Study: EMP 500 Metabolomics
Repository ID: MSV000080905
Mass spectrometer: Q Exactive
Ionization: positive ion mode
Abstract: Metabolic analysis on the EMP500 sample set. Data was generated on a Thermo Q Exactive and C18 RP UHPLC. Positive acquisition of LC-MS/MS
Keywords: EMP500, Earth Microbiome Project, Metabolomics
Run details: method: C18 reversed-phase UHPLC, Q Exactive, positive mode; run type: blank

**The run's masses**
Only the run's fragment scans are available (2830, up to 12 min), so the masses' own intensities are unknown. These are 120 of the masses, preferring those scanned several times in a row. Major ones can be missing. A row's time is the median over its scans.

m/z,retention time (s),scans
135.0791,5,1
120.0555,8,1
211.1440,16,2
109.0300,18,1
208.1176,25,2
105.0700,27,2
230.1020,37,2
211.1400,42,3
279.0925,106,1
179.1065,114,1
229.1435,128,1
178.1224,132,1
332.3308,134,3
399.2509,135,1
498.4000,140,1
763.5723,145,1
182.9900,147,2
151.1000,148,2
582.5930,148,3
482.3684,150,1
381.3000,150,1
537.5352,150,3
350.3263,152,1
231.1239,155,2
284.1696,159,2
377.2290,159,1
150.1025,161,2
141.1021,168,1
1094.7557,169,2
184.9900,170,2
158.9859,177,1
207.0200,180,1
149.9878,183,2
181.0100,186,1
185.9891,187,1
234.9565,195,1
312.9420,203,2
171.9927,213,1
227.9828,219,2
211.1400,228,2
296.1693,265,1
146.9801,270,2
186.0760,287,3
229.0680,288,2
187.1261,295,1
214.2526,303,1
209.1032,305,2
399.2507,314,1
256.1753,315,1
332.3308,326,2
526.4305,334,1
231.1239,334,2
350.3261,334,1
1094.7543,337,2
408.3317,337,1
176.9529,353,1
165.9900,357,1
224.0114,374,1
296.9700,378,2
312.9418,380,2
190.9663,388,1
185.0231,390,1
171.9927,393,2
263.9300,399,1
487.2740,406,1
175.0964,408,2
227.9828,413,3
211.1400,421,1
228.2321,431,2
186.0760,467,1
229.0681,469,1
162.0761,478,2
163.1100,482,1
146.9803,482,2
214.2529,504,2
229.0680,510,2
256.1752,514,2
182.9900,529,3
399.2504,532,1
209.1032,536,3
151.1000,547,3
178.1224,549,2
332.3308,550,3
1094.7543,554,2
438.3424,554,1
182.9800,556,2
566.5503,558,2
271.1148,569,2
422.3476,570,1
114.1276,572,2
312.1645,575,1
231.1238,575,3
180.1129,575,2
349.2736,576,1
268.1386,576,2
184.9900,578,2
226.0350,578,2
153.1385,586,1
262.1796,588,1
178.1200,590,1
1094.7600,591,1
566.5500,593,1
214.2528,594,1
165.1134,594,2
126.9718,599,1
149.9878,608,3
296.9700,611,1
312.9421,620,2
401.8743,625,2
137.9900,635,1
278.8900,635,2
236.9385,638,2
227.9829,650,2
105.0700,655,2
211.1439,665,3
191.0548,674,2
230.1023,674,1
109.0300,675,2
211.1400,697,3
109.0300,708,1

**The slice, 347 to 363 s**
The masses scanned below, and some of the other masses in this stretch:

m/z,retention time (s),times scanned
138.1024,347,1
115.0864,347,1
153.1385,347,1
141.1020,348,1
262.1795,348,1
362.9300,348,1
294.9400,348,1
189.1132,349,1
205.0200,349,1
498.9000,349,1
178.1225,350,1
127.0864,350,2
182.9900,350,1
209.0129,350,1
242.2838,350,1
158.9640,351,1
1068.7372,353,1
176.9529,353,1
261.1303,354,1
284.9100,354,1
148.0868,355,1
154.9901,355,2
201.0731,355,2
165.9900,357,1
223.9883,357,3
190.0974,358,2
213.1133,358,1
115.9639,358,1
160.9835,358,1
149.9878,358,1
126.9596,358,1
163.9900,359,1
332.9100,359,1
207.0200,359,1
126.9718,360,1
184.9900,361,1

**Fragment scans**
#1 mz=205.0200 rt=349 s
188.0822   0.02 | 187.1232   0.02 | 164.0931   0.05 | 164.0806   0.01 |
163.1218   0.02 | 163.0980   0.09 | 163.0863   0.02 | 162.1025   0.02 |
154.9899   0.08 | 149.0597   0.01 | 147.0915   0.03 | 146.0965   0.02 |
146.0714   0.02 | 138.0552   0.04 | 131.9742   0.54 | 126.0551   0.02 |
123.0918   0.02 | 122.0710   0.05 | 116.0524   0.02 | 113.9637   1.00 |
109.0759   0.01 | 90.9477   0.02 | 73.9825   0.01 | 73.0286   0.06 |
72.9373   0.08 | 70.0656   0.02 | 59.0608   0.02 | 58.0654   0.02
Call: Reads as iron adduct ion (FeC4H13N4S+).

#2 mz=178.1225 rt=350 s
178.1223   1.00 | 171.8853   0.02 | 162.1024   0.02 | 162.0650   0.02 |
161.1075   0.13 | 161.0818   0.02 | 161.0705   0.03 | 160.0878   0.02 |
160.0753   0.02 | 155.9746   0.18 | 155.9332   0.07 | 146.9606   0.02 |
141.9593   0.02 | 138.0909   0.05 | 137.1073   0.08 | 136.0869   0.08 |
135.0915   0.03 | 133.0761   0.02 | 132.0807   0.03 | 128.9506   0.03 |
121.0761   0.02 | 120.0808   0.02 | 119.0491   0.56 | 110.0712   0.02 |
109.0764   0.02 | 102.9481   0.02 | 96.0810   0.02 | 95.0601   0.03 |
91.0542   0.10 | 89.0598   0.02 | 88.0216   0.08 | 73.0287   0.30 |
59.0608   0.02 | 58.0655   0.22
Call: Composition C11H16NO+; not identified further.

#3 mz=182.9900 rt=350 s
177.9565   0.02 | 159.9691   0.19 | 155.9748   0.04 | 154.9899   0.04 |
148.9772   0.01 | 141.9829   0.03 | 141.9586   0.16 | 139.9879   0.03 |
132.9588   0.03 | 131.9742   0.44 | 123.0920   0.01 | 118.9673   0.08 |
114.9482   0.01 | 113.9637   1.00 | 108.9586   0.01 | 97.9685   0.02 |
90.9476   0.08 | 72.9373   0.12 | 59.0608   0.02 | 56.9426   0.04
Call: Likely inorganic or metal-containing ion.

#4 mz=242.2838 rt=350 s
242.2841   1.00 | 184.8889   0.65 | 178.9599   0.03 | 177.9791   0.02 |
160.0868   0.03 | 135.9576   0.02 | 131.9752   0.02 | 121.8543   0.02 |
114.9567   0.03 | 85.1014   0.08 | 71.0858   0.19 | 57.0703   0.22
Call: Composition C16H36N+; not identified further.

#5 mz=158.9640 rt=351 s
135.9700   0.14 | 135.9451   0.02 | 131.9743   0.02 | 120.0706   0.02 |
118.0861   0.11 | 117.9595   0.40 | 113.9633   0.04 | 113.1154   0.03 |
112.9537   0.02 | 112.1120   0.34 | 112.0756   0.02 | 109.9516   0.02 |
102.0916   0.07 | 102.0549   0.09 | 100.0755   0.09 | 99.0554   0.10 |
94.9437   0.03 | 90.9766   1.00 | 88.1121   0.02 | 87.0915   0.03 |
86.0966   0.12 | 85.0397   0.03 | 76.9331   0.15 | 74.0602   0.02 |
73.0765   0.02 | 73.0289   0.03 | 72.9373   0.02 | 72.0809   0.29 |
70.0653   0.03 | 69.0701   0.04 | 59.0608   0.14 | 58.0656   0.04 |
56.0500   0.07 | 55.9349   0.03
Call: Likely salt cluster ion.

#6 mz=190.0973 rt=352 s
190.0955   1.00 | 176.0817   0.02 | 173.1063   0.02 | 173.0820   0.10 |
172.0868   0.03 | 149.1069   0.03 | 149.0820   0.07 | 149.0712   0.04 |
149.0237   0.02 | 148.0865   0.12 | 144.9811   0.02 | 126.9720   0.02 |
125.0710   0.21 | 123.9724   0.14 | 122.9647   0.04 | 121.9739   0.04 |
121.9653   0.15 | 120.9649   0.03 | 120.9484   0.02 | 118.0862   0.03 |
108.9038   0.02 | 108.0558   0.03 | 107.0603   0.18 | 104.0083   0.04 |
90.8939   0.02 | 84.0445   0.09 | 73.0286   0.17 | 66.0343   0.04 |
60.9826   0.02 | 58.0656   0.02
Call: Neutral losses: H2O to 172.0868, C2H2O to 148.0865. Small ions: 172.0868 C10H10N3+, 149.0820 C7H9N4+, 148.0865 C8H10N3+, 108.0558 C5H6N3+, 107.0603 C6H7N2+, 84.0445 C4H6NO+, 66.0343 C4H4N+, 58.0656 C3H8N+. No confident formula. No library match.

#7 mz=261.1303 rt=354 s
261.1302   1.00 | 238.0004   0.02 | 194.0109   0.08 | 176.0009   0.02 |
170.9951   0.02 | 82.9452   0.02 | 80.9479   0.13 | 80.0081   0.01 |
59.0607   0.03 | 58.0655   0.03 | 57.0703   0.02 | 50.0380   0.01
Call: Composition C10H22NaO6+; not identified further. Another ion of the same compound would help confirm this.

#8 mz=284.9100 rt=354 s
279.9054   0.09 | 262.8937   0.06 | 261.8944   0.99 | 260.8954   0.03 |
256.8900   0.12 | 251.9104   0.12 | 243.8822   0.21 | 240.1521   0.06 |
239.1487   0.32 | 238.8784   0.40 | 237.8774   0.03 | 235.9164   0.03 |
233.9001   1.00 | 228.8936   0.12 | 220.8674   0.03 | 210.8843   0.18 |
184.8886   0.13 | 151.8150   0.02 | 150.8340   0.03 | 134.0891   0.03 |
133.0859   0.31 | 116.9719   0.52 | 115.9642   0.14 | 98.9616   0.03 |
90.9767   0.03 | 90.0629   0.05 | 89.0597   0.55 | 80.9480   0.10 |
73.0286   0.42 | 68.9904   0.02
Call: Likely inorganic or metal-containing ion.

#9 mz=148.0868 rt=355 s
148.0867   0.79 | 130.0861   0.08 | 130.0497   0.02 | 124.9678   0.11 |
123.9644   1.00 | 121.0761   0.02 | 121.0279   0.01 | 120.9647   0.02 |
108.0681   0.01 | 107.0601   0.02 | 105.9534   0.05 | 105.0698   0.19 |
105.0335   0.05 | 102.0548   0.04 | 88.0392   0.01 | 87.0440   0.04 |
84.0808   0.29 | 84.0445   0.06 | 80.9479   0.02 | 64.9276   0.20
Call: Composition C8H10N3+; not identified further. Another ion of the same compound would help confirm this. Much of the strong signal is not assigned to this ion.

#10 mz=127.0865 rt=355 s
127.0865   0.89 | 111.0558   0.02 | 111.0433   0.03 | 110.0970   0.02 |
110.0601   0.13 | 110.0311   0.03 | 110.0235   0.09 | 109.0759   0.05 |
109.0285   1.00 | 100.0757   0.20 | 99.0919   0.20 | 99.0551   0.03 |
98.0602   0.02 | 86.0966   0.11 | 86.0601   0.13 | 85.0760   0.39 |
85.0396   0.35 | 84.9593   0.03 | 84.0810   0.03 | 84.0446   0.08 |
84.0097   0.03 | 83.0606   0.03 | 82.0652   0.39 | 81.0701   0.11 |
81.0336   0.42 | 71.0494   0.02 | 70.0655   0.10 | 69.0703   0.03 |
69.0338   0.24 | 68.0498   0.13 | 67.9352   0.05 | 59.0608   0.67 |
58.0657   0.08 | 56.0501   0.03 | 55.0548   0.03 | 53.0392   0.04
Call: C6H11N2O+; most likely C6H10N2O as [M+H]+. No structure assigned.
Peak formulas, by exact mass: m/z 127.0865 C6H11N2O+ precursor; m/z 110.0601 C6H8NO+ (loss of NH3); m/z 109.0759 C6H9N2+ (loss of H2O); m/z 100.0757 C5H10NO+ (loss of HCN); m/z 99.0919 C5H11N2+ (loss of CO); m/z 86.0601 C4H8NO+ (loss of C2H3N); m/z 85.0760 C4H9N2+ (loss of C2H2O); m/z 85.0396 C3H5N2O+ (loss of C3H6); m/z 84.0446 C4H6NO+ (loss of C2H5N); m/z 82.0652 C5H8N+ (loss of CH3NO); m/z 81.0336 C5H5O+ (loss of CH6N2); m/z 70.0655 C4H8N+ (loss of C2H3NO); m/z 69.0338 C4H5O+ (loss of C2H6N2); m/z 68.0498 C4H6N+ (loss of C2H5NO); m/z 59.0608 C2H7N2+ (loss of C4H4O); m/z 58.0657 C3H8N+ (loss of C3H3NO)
Chance of each structure for C6H10N2O [M+H]+: 2,4-dimethyl-4,5-dihydro-1H-pyrimidin-6-one, CC1=NC(C)CC(=O)N1: 0.32; 2,5-dimethyl-4,5-dihydro-1H-pyrimidin-6-one, CC1=NCC(C)C(=O)N1: 0.12; 2-methyl-1,4,5,6-tetrahydro-1,3-diazepin-7-one, CC1=NCCCC(=O)N1: 0.05; not listed: 0.51

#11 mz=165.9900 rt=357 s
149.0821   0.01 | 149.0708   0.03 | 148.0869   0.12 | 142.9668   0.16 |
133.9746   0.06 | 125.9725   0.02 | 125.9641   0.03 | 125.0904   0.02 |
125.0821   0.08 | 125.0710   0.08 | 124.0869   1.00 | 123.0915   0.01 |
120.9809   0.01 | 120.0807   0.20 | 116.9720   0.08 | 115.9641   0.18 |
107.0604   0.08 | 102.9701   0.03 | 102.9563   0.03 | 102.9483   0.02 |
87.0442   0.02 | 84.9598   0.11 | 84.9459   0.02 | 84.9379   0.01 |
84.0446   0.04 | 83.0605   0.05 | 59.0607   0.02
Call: No confident formula. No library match.

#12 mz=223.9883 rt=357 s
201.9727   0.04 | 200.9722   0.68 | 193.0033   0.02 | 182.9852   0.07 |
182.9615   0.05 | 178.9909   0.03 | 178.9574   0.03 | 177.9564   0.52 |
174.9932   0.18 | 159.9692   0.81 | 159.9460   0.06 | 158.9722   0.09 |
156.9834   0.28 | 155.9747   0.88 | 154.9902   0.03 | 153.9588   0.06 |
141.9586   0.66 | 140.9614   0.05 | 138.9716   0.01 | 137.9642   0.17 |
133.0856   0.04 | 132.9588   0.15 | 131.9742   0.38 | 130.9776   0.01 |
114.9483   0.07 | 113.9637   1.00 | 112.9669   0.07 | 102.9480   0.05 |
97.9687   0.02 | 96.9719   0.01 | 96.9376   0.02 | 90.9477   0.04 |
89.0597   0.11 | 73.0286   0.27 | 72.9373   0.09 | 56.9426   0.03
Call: Likely inorganic or metal-containing ion.

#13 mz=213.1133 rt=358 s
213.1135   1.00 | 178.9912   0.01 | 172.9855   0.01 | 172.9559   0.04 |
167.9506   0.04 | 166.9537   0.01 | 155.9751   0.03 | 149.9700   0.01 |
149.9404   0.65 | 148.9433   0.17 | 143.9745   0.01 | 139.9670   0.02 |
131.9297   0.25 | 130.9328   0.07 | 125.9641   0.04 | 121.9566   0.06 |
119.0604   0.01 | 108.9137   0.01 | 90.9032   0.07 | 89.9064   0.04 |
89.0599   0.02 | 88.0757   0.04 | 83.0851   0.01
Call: Likely inorganic or metal-containing ion.

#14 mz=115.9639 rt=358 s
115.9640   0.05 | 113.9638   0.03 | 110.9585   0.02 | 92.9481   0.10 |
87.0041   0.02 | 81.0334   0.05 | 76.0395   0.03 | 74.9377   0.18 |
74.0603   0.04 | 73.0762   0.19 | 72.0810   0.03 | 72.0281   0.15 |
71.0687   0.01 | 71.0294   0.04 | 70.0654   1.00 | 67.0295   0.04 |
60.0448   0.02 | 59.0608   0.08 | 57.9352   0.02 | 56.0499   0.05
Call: No confident formula. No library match.

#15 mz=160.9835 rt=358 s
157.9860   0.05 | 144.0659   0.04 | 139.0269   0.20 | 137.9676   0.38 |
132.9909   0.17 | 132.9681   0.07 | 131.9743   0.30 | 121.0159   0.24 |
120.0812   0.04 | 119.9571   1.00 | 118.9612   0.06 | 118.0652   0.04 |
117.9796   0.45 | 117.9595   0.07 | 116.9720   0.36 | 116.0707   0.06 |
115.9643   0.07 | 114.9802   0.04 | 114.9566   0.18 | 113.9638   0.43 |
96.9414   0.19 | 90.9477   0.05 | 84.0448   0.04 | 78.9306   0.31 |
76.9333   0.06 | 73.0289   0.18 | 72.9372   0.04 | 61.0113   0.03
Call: Likely inorganic or metal-containing ion.

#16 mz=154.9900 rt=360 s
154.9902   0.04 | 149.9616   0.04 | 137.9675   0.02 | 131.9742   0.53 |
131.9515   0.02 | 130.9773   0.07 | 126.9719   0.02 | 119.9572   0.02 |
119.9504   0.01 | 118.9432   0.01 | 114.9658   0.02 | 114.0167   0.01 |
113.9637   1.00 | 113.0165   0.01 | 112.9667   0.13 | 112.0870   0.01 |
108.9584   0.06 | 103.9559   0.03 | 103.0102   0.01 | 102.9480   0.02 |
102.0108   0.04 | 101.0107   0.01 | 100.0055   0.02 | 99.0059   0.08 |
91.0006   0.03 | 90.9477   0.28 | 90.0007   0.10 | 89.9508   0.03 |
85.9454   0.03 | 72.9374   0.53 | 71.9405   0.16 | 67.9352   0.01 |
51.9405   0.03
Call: Likely inorganic or metal-containing ion.

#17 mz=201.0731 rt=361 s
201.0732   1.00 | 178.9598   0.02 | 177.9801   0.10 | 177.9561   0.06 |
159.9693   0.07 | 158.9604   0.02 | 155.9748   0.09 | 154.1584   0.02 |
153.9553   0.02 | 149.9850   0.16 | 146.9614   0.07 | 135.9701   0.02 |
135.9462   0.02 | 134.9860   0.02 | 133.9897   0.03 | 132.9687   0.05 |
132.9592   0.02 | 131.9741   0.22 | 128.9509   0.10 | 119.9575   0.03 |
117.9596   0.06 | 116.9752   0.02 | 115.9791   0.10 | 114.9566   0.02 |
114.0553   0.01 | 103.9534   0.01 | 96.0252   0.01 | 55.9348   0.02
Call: Likely inorganic or metal-containing ion.

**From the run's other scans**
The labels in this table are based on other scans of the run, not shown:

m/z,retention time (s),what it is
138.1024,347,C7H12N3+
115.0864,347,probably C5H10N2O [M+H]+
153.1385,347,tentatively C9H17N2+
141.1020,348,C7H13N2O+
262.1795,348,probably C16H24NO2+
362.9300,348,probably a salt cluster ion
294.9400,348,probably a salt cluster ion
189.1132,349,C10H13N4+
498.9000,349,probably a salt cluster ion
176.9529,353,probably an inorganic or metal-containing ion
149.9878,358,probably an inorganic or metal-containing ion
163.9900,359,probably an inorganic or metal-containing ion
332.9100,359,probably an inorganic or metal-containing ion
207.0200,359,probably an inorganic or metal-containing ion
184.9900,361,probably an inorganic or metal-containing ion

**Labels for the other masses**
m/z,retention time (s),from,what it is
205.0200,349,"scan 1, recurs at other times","probably an iron adduct ion (perhaps background, or a peak's tail)"
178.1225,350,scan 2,probably C11H16NO+
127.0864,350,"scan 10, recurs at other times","probably C6H10N2O [M+H]+ (perhaps background, or a peak's tail)"
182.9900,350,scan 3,probably an inorganic or metal-containing ion
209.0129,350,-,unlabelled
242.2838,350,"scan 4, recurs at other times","probably C16H36N+ (perhaps background, or a peak's tail)"
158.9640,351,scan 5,probably a salt cluster ion
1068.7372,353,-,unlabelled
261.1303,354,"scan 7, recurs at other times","probably C10H22NaO6+ (perhaps background, or a peak's tail)"
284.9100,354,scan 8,probably an inorganic or metal-containing ion
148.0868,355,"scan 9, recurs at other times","probably C8H10N3+ (the spectrum may be mixed) (perhaps background, or a peak's tail)"
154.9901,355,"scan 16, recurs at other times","probably an inorganic or metal-containing ion (perhaps background, or a peak's tail)"
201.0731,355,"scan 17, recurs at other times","probably an inorganic or metal-containing ion (perhaps background, or a peak's tail)"
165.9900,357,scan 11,unlabelled
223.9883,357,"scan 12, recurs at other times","probably an inorganic or metal-containing ion (perhaps background, or a peak's tail)"
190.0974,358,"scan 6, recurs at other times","unlabelled (perhaps background, or a peak's tail)"
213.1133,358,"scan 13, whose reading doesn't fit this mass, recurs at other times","unlabelled (perhaps background, or a peak's tail)"
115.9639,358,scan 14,unlabelled
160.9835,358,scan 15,probably an inorganic or metal-containing ion
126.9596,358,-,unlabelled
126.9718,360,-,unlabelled